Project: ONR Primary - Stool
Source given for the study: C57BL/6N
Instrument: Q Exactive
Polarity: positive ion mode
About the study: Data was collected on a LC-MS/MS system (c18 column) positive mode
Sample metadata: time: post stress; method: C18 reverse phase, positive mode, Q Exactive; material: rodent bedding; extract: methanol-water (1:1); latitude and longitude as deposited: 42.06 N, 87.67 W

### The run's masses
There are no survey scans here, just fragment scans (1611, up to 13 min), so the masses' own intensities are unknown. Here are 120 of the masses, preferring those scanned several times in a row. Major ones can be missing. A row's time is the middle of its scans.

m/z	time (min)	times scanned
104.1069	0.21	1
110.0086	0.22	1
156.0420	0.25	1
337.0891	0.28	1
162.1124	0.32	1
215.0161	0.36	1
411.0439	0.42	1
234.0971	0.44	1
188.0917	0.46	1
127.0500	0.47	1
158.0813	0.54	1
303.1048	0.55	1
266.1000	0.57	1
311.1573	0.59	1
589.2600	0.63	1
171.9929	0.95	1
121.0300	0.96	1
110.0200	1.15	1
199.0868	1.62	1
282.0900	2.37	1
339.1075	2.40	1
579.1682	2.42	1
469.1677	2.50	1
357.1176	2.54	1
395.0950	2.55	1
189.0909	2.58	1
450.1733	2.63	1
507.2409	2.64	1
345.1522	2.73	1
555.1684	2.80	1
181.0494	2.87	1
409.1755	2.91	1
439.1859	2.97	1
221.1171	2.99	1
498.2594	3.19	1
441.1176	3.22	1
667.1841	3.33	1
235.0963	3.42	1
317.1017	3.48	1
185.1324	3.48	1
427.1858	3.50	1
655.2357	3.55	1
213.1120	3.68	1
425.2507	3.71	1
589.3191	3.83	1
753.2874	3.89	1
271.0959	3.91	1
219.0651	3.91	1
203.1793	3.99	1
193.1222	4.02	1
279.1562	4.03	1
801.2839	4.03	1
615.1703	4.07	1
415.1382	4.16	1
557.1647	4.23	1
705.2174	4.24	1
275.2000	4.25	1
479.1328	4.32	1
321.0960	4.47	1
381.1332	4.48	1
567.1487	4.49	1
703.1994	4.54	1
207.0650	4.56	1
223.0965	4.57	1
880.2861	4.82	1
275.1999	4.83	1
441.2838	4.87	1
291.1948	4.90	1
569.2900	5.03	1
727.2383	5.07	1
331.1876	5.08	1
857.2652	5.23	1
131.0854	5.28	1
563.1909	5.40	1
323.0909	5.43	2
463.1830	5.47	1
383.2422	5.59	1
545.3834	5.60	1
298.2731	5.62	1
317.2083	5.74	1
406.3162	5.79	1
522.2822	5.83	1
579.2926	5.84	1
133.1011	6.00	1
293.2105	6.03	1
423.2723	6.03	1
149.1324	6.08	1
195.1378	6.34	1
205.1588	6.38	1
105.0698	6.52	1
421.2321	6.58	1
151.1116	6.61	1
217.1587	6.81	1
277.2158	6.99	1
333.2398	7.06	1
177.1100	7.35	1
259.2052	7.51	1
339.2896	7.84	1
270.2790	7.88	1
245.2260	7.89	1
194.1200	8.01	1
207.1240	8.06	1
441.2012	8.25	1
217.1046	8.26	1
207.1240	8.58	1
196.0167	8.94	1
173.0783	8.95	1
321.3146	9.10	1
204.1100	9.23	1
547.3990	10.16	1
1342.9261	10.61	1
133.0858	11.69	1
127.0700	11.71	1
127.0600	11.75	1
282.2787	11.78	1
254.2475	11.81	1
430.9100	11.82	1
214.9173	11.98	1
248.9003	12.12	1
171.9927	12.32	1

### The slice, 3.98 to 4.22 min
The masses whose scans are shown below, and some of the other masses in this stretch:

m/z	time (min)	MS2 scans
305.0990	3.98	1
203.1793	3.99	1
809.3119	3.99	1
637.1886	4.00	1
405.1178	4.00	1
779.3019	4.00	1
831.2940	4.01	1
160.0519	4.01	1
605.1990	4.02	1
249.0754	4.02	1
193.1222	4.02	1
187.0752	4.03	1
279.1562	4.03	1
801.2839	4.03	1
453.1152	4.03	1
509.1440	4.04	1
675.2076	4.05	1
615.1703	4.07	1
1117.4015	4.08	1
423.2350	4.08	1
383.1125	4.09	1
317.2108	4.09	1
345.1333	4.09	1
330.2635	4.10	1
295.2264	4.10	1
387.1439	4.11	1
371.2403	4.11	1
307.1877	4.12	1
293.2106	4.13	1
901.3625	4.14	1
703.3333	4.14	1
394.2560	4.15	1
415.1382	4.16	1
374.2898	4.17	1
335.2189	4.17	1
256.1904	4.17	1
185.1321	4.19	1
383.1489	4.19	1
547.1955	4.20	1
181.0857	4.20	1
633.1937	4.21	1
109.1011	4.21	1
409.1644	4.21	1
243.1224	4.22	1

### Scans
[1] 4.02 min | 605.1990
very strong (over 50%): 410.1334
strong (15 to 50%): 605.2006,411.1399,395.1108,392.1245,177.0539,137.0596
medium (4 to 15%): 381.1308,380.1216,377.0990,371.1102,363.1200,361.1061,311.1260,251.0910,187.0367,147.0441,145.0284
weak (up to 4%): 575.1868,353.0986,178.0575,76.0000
C31H34NaO11+; most likely C31H34O11 as [M+Na]+. No structure assigned. Estimated probability 0.99.
Peak assignments:
- 605.2006: C31H34NaO11+ (precursor)
- 411.1399: C21H24NaO7+
- 410.1334: C21H23NaO7+•
- 392.1245: C23H20O6+•
- 381.1308: C20H22NaO6+
- 377.0990: C20H18NaO6+
- 371.1102: C18H20NaO7+
- 363.1200: C20H20NaO5+
- 361.1061: C22H17O5+
- 311.1260: C17H20NaO4+
- 251.0910: C13H15O5+
- 187.0367: C9H8NaO3+
- 177.0539: C10H9O3+
- 147.0441: C9H7O2+
- 145.0284: C9H5O2+
- 137.0596: C8H9O2+

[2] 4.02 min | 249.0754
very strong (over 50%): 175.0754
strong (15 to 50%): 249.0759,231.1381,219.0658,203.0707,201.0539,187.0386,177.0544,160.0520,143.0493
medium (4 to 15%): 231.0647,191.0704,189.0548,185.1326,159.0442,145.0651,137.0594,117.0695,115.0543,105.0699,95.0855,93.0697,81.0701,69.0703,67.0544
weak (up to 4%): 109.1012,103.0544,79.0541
Ion formula C13H13O5+; adduct and structure open. Estimated probability 0.99.
Peak assignments:
- 249.0759: C13H13O5+ (precursor)
- 231.0647: C13H11O4+
- 219.0658: C12H11O4+
- 203.0707: C12H11O3+
- 201.0539: C12H9O3+
- 191.0704: C11H11O3+
- 189.0548: C11H9O3+
- 187.0386: C11H7O3+
- 177.0544: C10H9O3+
- 175.0754: C11H11O2+
- 160.0520: C10H8O2+•
- 159.0442: C10H7O2+
- 145.0651: C10H9O+
- 143.0493: C10H7O+
- 137.0594: C8H9O2+
- 117.0695: C9H9+
- 115.0543: C9H7+
- 105.0699: C8H9+
- 93.0697: C7H9+
- 81.0701: C6H9+
- 69.0703: C5H9+
- 67.0544: C5H7+

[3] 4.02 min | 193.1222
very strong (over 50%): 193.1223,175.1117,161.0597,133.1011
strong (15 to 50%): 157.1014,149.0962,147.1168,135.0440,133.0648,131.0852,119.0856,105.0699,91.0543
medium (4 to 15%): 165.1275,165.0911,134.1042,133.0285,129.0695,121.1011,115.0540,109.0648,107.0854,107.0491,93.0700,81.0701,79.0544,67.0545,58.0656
Ion formula C12H17O2+; adduct and structure open. Estimated probability 1.00.
Peak assignments:
- 193.1223: C12H17O2+ (precursor)
- 175.1117: C12H15O+
- 165.1275: C11H17O+
- 165.0911: C10H13O2+
- 157.1014: C12H13+
- 149.0962: C10H13O+
- 147.1168: C11H15+
- 135.0440: C8H7O2+
- 133.1011: C10H13+
- 133.0648: C9H9O+
- 131.0852: C10H11+
- 129.0695: C10H9+
- 121.1011: C9H13+
- 119.0856: C9H11+
- 115.0540: C9H7+
- 109.0648: C7H9O+
- 107.0854: C8H11+
- 107.0491: C7H7O+
- 105.0699: C8H9+
- 93.0700: C7H9+
- 91.0543: C7H7+
- 81.0701: C6H9+
- 79.0544: C6H7+
- 67.0545: C5H7+
Structure candidates for C12H18O3 [M+H-H2O]+, most likely first:
- Jasmonic acid, CCC=CCC1C(=O)CCC1CC(=O)O (11%)
- other (89%)

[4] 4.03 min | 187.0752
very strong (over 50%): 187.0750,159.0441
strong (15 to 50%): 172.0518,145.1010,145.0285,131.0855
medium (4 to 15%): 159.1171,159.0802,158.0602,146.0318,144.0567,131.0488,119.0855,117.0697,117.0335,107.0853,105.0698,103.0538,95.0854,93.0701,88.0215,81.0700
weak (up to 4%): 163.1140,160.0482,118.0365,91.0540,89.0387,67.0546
Ion formula C12H11O2+; adduct and structure open. Estimated probability 0.99.
Peak assignments:
- 187.0750: C12H11O2+ (precursor)
- 172.0518: C11H8O2+•
- 159.0802: C11H11O+
- 159.0441: C10H7O2+
- 145.0285: C9H5O2+
- 131.0855: C10H11+
- 131.0488: C9H7O+
- 117.0697: C9H9+
- 117.0335: C8H5O+
- 105.0698: C8H9+
- 103.0538: C8H7+

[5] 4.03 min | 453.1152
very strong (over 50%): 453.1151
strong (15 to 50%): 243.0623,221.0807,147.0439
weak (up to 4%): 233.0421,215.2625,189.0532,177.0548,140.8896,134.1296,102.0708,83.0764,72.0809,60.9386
C22H22NaO9+; most likely C22H22O9 as [M+Na]+. No structure assigned. Estimated probability 0.97.
Peak assignments:
- 453.1151: C22H22NaO9+ (precursor)
- 243.0623: C12H12NaO4+
- 233.0421: C10H10NaO5+
- 221.0807: C12H13O4+
- 177.0548: C10H9O3+
- 147.0439: C9H7O2+

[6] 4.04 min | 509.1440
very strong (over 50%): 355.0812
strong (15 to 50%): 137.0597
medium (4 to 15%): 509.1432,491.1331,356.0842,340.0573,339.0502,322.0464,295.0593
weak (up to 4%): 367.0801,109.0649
Ion formula C27H25O10+; adduct and structure open. Estimated probability 0.98.
Peak assignments:
- 509.1432: C27H25O10+ (precursor)
- 491.1331: C27H23O9+
- 355.0812: C19H15O7+
- 339.0502: C18H11O7+
- 295.0593: C17H11O5+
- 137.0597: C8H9O2+

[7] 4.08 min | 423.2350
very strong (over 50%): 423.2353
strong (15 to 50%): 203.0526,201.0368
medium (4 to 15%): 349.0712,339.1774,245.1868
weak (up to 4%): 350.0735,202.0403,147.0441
C21H36NaO7+; most likely C21H36O7 as [M+Na]+. No structure assigned. Estimated probability 0.97.
Peak assignments:
- 423.2353: C21H36NaO7+ (precursor)
- 339.1774: C16H28NaO6+
- 245.1868: C15H26NaO+
- 203.0526: C6H12NaO6+
- 201.0368: C6H10NaO6+
- 147.0441: C9H7O2+

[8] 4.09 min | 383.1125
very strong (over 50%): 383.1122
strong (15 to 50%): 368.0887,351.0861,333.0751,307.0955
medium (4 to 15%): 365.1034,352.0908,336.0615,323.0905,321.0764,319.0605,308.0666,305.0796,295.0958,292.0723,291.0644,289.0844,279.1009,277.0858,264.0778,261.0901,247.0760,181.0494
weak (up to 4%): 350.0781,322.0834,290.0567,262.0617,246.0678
Ion formula C21H19O7+; adduct and structure open. Estimated probability 1.00.
Peak assignments:
- 383.1122: C21H19O7+ (precursor)
- 368.0887: C20H16O7+•
- 351.0861: C20H15O6+
- 350.0781: C20H14O6+•
- 336.0615: C19H12O6+•
- 333.0751: C20H13O5+
- 323.0905: C19H15O5+
- 322.0834: C19H14O5+•
- 321.0764: C19H13O5+
- 319.0605: C19H11O5+
- 308.0666: C18H12O5+•
- 307.0955: C19H15O4+
- 305.0796: C19H13O4+
- 295.0958: C18H15O4+
- 292.0723: C18H12O4+•
- 291.0644: C18H11O4+
- 290.0567: C18H10O4+•
- 279.1009: C18H15O3+
- 277.0858: C18H13O3+
- 264.0778: C17H12O3+•
- 262.0617: C17H10O3+•
- 261.0901: C18H13O2+
- 247.0760: C17H11O2+
- 246.0678: C17H10O2+•
- 181.0494: C9H9O4+

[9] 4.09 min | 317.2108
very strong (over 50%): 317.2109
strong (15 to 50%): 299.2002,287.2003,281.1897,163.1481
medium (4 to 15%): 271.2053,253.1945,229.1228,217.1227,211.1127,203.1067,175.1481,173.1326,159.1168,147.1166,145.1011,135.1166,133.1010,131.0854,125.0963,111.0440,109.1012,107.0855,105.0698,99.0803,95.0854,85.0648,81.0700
C20H29O3+; most likely C20H28O3 as [M+H]+. No structure assigned. Estimated probability 0.71.
Peak assignments:
- 317.2109: C20H29O3+ (precursor)
- 299.2002: C20H27O2+
- 287.2003: C19H27O2+
- 281.1897: C20H25O+
- 271.2053: C19H27O+
- 253.1945: C19H25+
- 229.1228: C15H17O2+
- 217.1227: C14H17O2+
- 203.1067: C13H15O2+
- 175.1481: C13H19+
- 173.1326: C13H17+
- 163.1481: C12H19+
- 159.1168: C12H15+
- 147.1166: C11H15+
- 145.1011: C11H13+
- 135.1166: C10H15+
- 133.1010: C10H13+
- 131.0854: C10H11+
- 125.0963: C8H13O+
- 111.0440: C6H7O2+
- 109.1012: C8H13+
- 107.0855: C8H11+
- 105.0698: C8H9+
- 99.0803: C6H11O+
- 95.0854: C7H11+
- 85.0648: C5H9O+
- 81.0700: C6H9+

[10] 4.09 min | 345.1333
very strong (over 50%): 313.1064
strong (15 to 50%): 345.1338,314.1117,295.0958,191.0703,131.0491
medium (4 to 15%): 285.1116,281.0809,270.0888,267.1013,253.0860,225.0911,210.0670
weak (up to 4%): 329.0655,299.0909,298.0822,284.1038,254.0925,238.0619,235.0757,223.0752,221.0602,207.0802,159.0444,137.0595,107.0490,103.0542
Ion formula C19H21O6+; adduct and structure open. Estimated probability 0.99.
Peak assignments:
- 345.1338: C19H21O6+ (precursor)
- 313.1064: C18H17O5+
- 295.0958: C18H15O4+
- 285.1116: C17H17O4+
- 281.0809: C17H13O4+
- 267.1013: C17H15O3+
- 253.0860: C16H13O3+
- 225.0911: C15H13O2+
- 191.0703: C11H11O3+
- 131.0491: C9H7O+

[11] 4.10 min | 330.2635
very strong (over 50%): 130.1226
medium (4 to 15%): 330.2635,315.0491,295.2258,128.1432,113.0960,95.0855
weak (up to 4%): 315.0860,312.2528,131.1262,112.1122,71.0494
Ion formula C18H36NO4+; adduct and structure open. Estimated probability 0.99.
Peak assignments:
- 330.2635: C18H36NO4+ (precursor)
- 295.2258: C18H31O3+
- 130.1226: C7H16NO+
- 128.1432: C8H18N+
- 113.0960: C7H13O+
- 95.0855: C7H11+

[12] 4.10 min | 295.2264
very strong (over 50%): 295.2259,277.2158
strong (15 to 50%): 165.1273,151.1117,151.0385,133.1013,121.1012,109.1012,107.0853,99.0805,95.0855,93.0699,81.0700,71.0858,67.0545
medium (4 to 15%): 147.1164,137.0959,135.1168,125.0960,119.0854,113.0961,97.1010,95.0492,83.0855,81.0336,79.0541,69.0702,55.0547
Ion formula C18H31O3+; adduct and structure open. Estimated probability 1.00.
Peak assignments:
- 295.2259: C18H31O3+ (precursor)
- 277.2158: C18H29O2+
- 165.1273: C11H17O+
- 151.1117: C10H15O+
- 147.1164: C11H15+
- 137.0959: C9H13O+
- 135.1168: C10H15+
- 133.1013: C10H13+
- 125.0960: C8H13O+
- 121.1012: C9H13+
- 119.0854: C9H11+
- 113.0961: C7H13O+
- 109.1012: C8H13+
- 107.0853: C8H11+
- 99.0805: C6H11O+
- 97.1010: C7H13+
- 95.0855: C7H11+
- 95.0492: C6H7O+
- 93.0699: C7H9+
- 83.0855: C6H11+
- 81.0700: C6H9+
- 81.0336: C5H5O+
- 79.0541: C6H7+
- 71.0858: C5H11+
- 69.0702: C5H9+
- 67.0545: C5H7+
- 55.0547: C4H7+

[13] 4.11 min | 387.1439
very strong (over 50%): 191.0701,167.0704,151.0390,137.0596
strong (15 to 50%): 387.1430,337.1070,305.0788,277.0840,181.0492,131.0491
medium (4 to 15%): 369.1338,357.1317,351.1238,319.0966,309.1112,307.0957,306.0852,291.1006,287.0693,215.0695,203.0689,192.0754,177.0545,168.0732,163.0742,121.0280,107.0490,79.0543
Ion formula C21H23O7+; adduct and structure open. Estimated probability 1.00.
Peak assignments:
- 387.1430: C21H23O7+ (precursor)
- 369.1338: C21H21O6+
- 357.1317: C20H21O6+
- 351.1238: C21H19O5+
- 337.1070: C20H17O5+
- 319.0966: C20H15O4+
- 309.1112: C19H17O4+
- 307.0957: C19H15O4+
- 291.1006: C19H15O3+
- 287.0693: C19H11O3+
- 215.0695: C13H11O3+
- 191.0701: C11H11O3+
- 181.0492: C9H9O4+
- 177.0545: C10H9O3+
- 167.0704: C9H11O3+
- 151.0390: C8H7O3+
- 137.0596: C8H9O2+
- 131.0491: C9H7O+
- 121.0280: C7H5O2+
- 107.0490: C7H7O+
- 79.0543: C6H7+

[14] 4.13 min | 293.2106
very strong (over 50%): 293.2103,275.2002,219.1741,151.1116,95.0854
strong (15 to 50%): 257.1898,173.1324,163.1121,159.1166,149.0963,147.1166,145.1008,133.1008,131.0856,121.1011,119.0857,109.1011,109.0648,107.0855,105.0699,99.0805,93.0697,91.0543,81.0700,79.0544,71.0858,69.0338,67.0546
Ion formula C18H29O3+; adduct and structure open. Estimated probability 1.00.
Peak assignments:
- 293.2103: C18H29O3+ (precursor)
- 275.2002: C18H27O2+
- 257.1898: C18H25O+
- 219.1741: C15H23O+
- 173.1324: C13H17+
- 163.1121: C11H15O+
- 159.1166: C12H15+
- 151.1116: C10H15O+
- 149.0963: C10H13O+
- 147.1166: C11H15+
- 145.1008: C11H13+
- 133.1008: C10H13+
- 131.0856: C10H11+
- 121.1011: C9H13+
- 119.0857: C9H11+
- 109.1011: C8H13+
- 109.0648: C7H9O+
- 107.0855: C8H11+
- 105.0699: C8H9+
- 99.0805: C6H11O+
- 95.0854: C7H11+
- 93.0697: C7H9+
- 91.0543: C7H7+
- 81.0700: C6H9+
- 79.0544: C6H7+
- 71.0858: C5H11+
- 69.0338: C4H5O+
- 67.0546: C5H7+

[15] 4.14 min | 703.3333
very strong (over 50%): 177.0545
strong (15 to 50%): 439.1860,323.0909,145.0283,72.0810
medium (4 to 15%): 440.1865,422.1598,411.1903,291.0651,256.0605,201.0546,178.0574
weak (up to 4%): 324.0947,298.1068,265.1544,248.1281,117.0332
C38H47N4O9+; most likely C38H46N4O9 as [M+H]+. No structure assigned. Estimated probability 0.95.
Peak assignments:
- 439.1860: C24H27N2O6+
- 422.1598: C24H24NO6+
- 411.1903: C23H27N2O5+
- 323.0909: C19H15O5+
- 291.0651: C18H11O4+
- 256.0605: C14H10NO4+
- 201.0546: C12H9O3+
- 177.0545: C10H9O3+
- 145.0283: C9H5O2+
- 72.0810: C4H10N+

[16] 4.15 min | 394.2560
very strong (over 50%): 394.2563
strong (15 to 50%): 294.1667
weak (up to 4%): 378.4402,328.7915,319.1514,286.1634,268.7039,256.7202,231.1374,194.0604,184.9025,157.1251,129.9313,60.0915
Tentative composition C20H37NNaO5+. Estimated probability 0.55.
Peak assignments:
- 394.2563: C20H37NNaO5+ (precursor)
- 294.1667: C14H25NNaO4+
- 286.1634: C12H25NNaO5+

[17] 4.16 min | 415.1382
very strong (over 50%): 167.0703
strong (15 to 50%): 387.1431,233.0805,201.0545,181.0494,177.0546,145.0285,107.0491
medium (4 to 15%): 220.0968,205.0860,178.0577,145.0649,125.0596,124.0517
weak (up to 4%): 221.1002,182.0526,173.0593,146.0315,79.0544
Ion formula C22H23O8+; adduct and structure open. Estimated probability 0.96.
Peak assignments:
- 387.1431: C21H23O7+
- 233.0805: C13H13O4+
- 205.0860: C12H13O3+
- 201.0545: C12H9O3+
- 181.0494: C9H9O4+
- 177.0546: C10H9O3+
- 167.0703: C9H11O3+
- 145.0649: C10H9O+
- 145.0285: C9H5O2+
- 125.0596: C7H9O2+
- 107.0491: C7H7O+
Structure candidates for C22H22O8 [M+H]+, most likely first:
- COc1cc(C=C(C=O)C(C=O)=Cc2cc(OC)c(O)c(OC)c2)cc(OC)c1O (25%)
- other (75%)

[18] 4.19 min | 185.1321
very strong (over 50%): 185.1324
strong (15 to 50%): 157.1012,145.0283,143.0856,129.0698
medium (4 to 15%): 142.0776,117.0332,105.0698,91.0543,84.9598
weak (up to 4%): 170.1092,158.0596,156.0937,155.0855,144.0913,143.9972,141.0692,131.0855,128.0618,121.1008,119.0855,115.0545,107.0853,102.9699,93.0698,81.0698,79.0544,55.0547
Ion formula C14H17+; adduct and structure open. Estimated probability 0.99.
Peak assignments:
- 185.1324: C14H17+ (precursor)
- 157.1012: C12H13+
- 156.0937: C12H12+•
- 155.0855: C12H11+
- 143.0856: C11H11+
- 142.0776: C11H10+•
- 131.0855: C10H11+
- 129.0698: C10H9+
- 119.0855: C9H11+
- 105.0698: C8H9+
- 93.0698: C7H9+
- 91.0543: C7H7+
- 79.0544: C6H7+
- 55.0547: C4H7+

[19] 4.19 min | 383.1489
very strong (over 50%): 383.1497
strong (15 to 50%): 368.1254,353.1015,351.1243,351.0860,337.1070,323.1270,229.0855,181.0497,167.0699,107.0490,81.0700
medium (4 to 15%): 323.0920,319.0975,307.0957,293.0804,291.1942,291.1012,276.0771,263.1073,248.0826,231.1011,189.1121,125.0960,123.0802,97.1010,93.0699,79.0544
Ion formula C22H23O6+; adduct and structure open. Estimated probability 0.99.
Peak assignments:
- 383.1497: C22H23O6+ (precursor)
- 368.1254: C21H20O6+•
- 353.1015: C20H17O6+
- 337.1070: C20H17O5+
- 323.1270: C20H19O4+
- 323.0920: C19H15O5+
- 319.0975: C20H15O4+
- 307.0957: C19H15O4+
- 293.0804: C18H13O4+
- 291.1012: C19H15O3+
- 276.0771: C18H12O3+•
- 263.1073: C18H15O2+
- 248.0826: C17H12O2+•
- 231.1011: C14H15O3+
- 229.0855: C14H13O3+
- 181.0497: C9H9O4+
- 167.0699: C9H11O3+
- 125.0960: C8H13O+
- 123.0802: C8H11O+
- 107.0490: C7H7O+
- 97.1010: C7H13+
- 93.0699: C7H9+
- 81.0700: C6H9+
- 79.0544: C6H7+

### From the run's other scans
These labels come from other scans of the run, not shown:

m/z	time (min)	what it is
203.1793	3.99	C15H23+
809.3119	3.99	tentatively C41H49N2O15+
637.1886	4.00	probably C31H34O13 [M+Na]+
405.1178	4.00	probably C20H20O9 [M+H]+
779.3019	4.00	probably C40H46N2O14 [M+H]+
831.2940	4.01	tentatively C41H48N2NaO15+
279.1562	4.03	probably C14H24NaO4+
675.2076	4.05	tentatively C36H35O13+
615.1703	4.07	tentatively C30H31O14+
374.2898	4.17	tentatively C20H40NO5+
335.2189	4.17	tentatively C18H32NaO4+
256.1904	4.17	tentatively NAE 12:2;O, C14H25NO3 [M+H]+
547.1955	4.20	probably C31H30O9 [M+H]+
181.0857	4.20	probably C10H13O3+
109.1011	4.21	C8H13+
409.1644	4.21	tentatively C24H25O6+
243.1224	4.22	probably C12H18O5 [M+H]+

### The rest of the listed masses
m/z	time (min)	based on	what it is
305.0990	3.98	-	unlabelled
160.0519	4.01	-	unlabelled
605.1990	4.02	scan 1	probably C31H34O11 [M+Na]+
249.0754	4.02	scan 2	C13H13O5+
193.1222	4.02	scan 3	C12H17O2+
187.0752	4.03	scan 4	C12H11O2+
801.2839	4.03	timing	probably [M+Na]+ of the molecule that gives 779.3019 (C40H46N2O14)
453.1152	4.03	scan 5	probably C22H22O9 [M+Na]+
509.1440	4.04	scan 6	C27H25O10+
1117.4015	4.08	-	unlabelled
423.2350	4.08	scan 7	probably C21H36O7 [M+Na]+
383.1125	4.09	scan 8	C21H19O7+
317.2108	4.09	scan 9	probably C20H28O3 [M+H]+
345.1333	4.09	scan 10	C19H21O6+
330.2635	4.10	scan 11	C18H36NO4+
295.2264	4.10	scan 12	C18H31O3+
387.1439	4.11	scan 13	C21H23O7+
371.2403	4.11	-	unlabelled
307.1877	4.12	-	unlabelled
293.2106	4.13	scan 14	C18H29O3+
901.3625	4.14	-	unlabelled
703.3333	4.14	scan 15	probably C38H46N4O9 [M+H]+
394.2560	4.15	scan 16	tentatively C20H37NNaO5+
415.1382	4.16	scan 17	C22H23O8+
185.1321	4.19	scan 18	C14H17+
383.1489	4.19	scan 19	C22H23O6+
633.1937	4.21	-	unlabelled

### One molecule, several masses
- At 4.00 min, 2 masses probably come from one molecule, C40H46N2O14: 779.3019 [M+H]+ and 801.2839 [M+Na]+.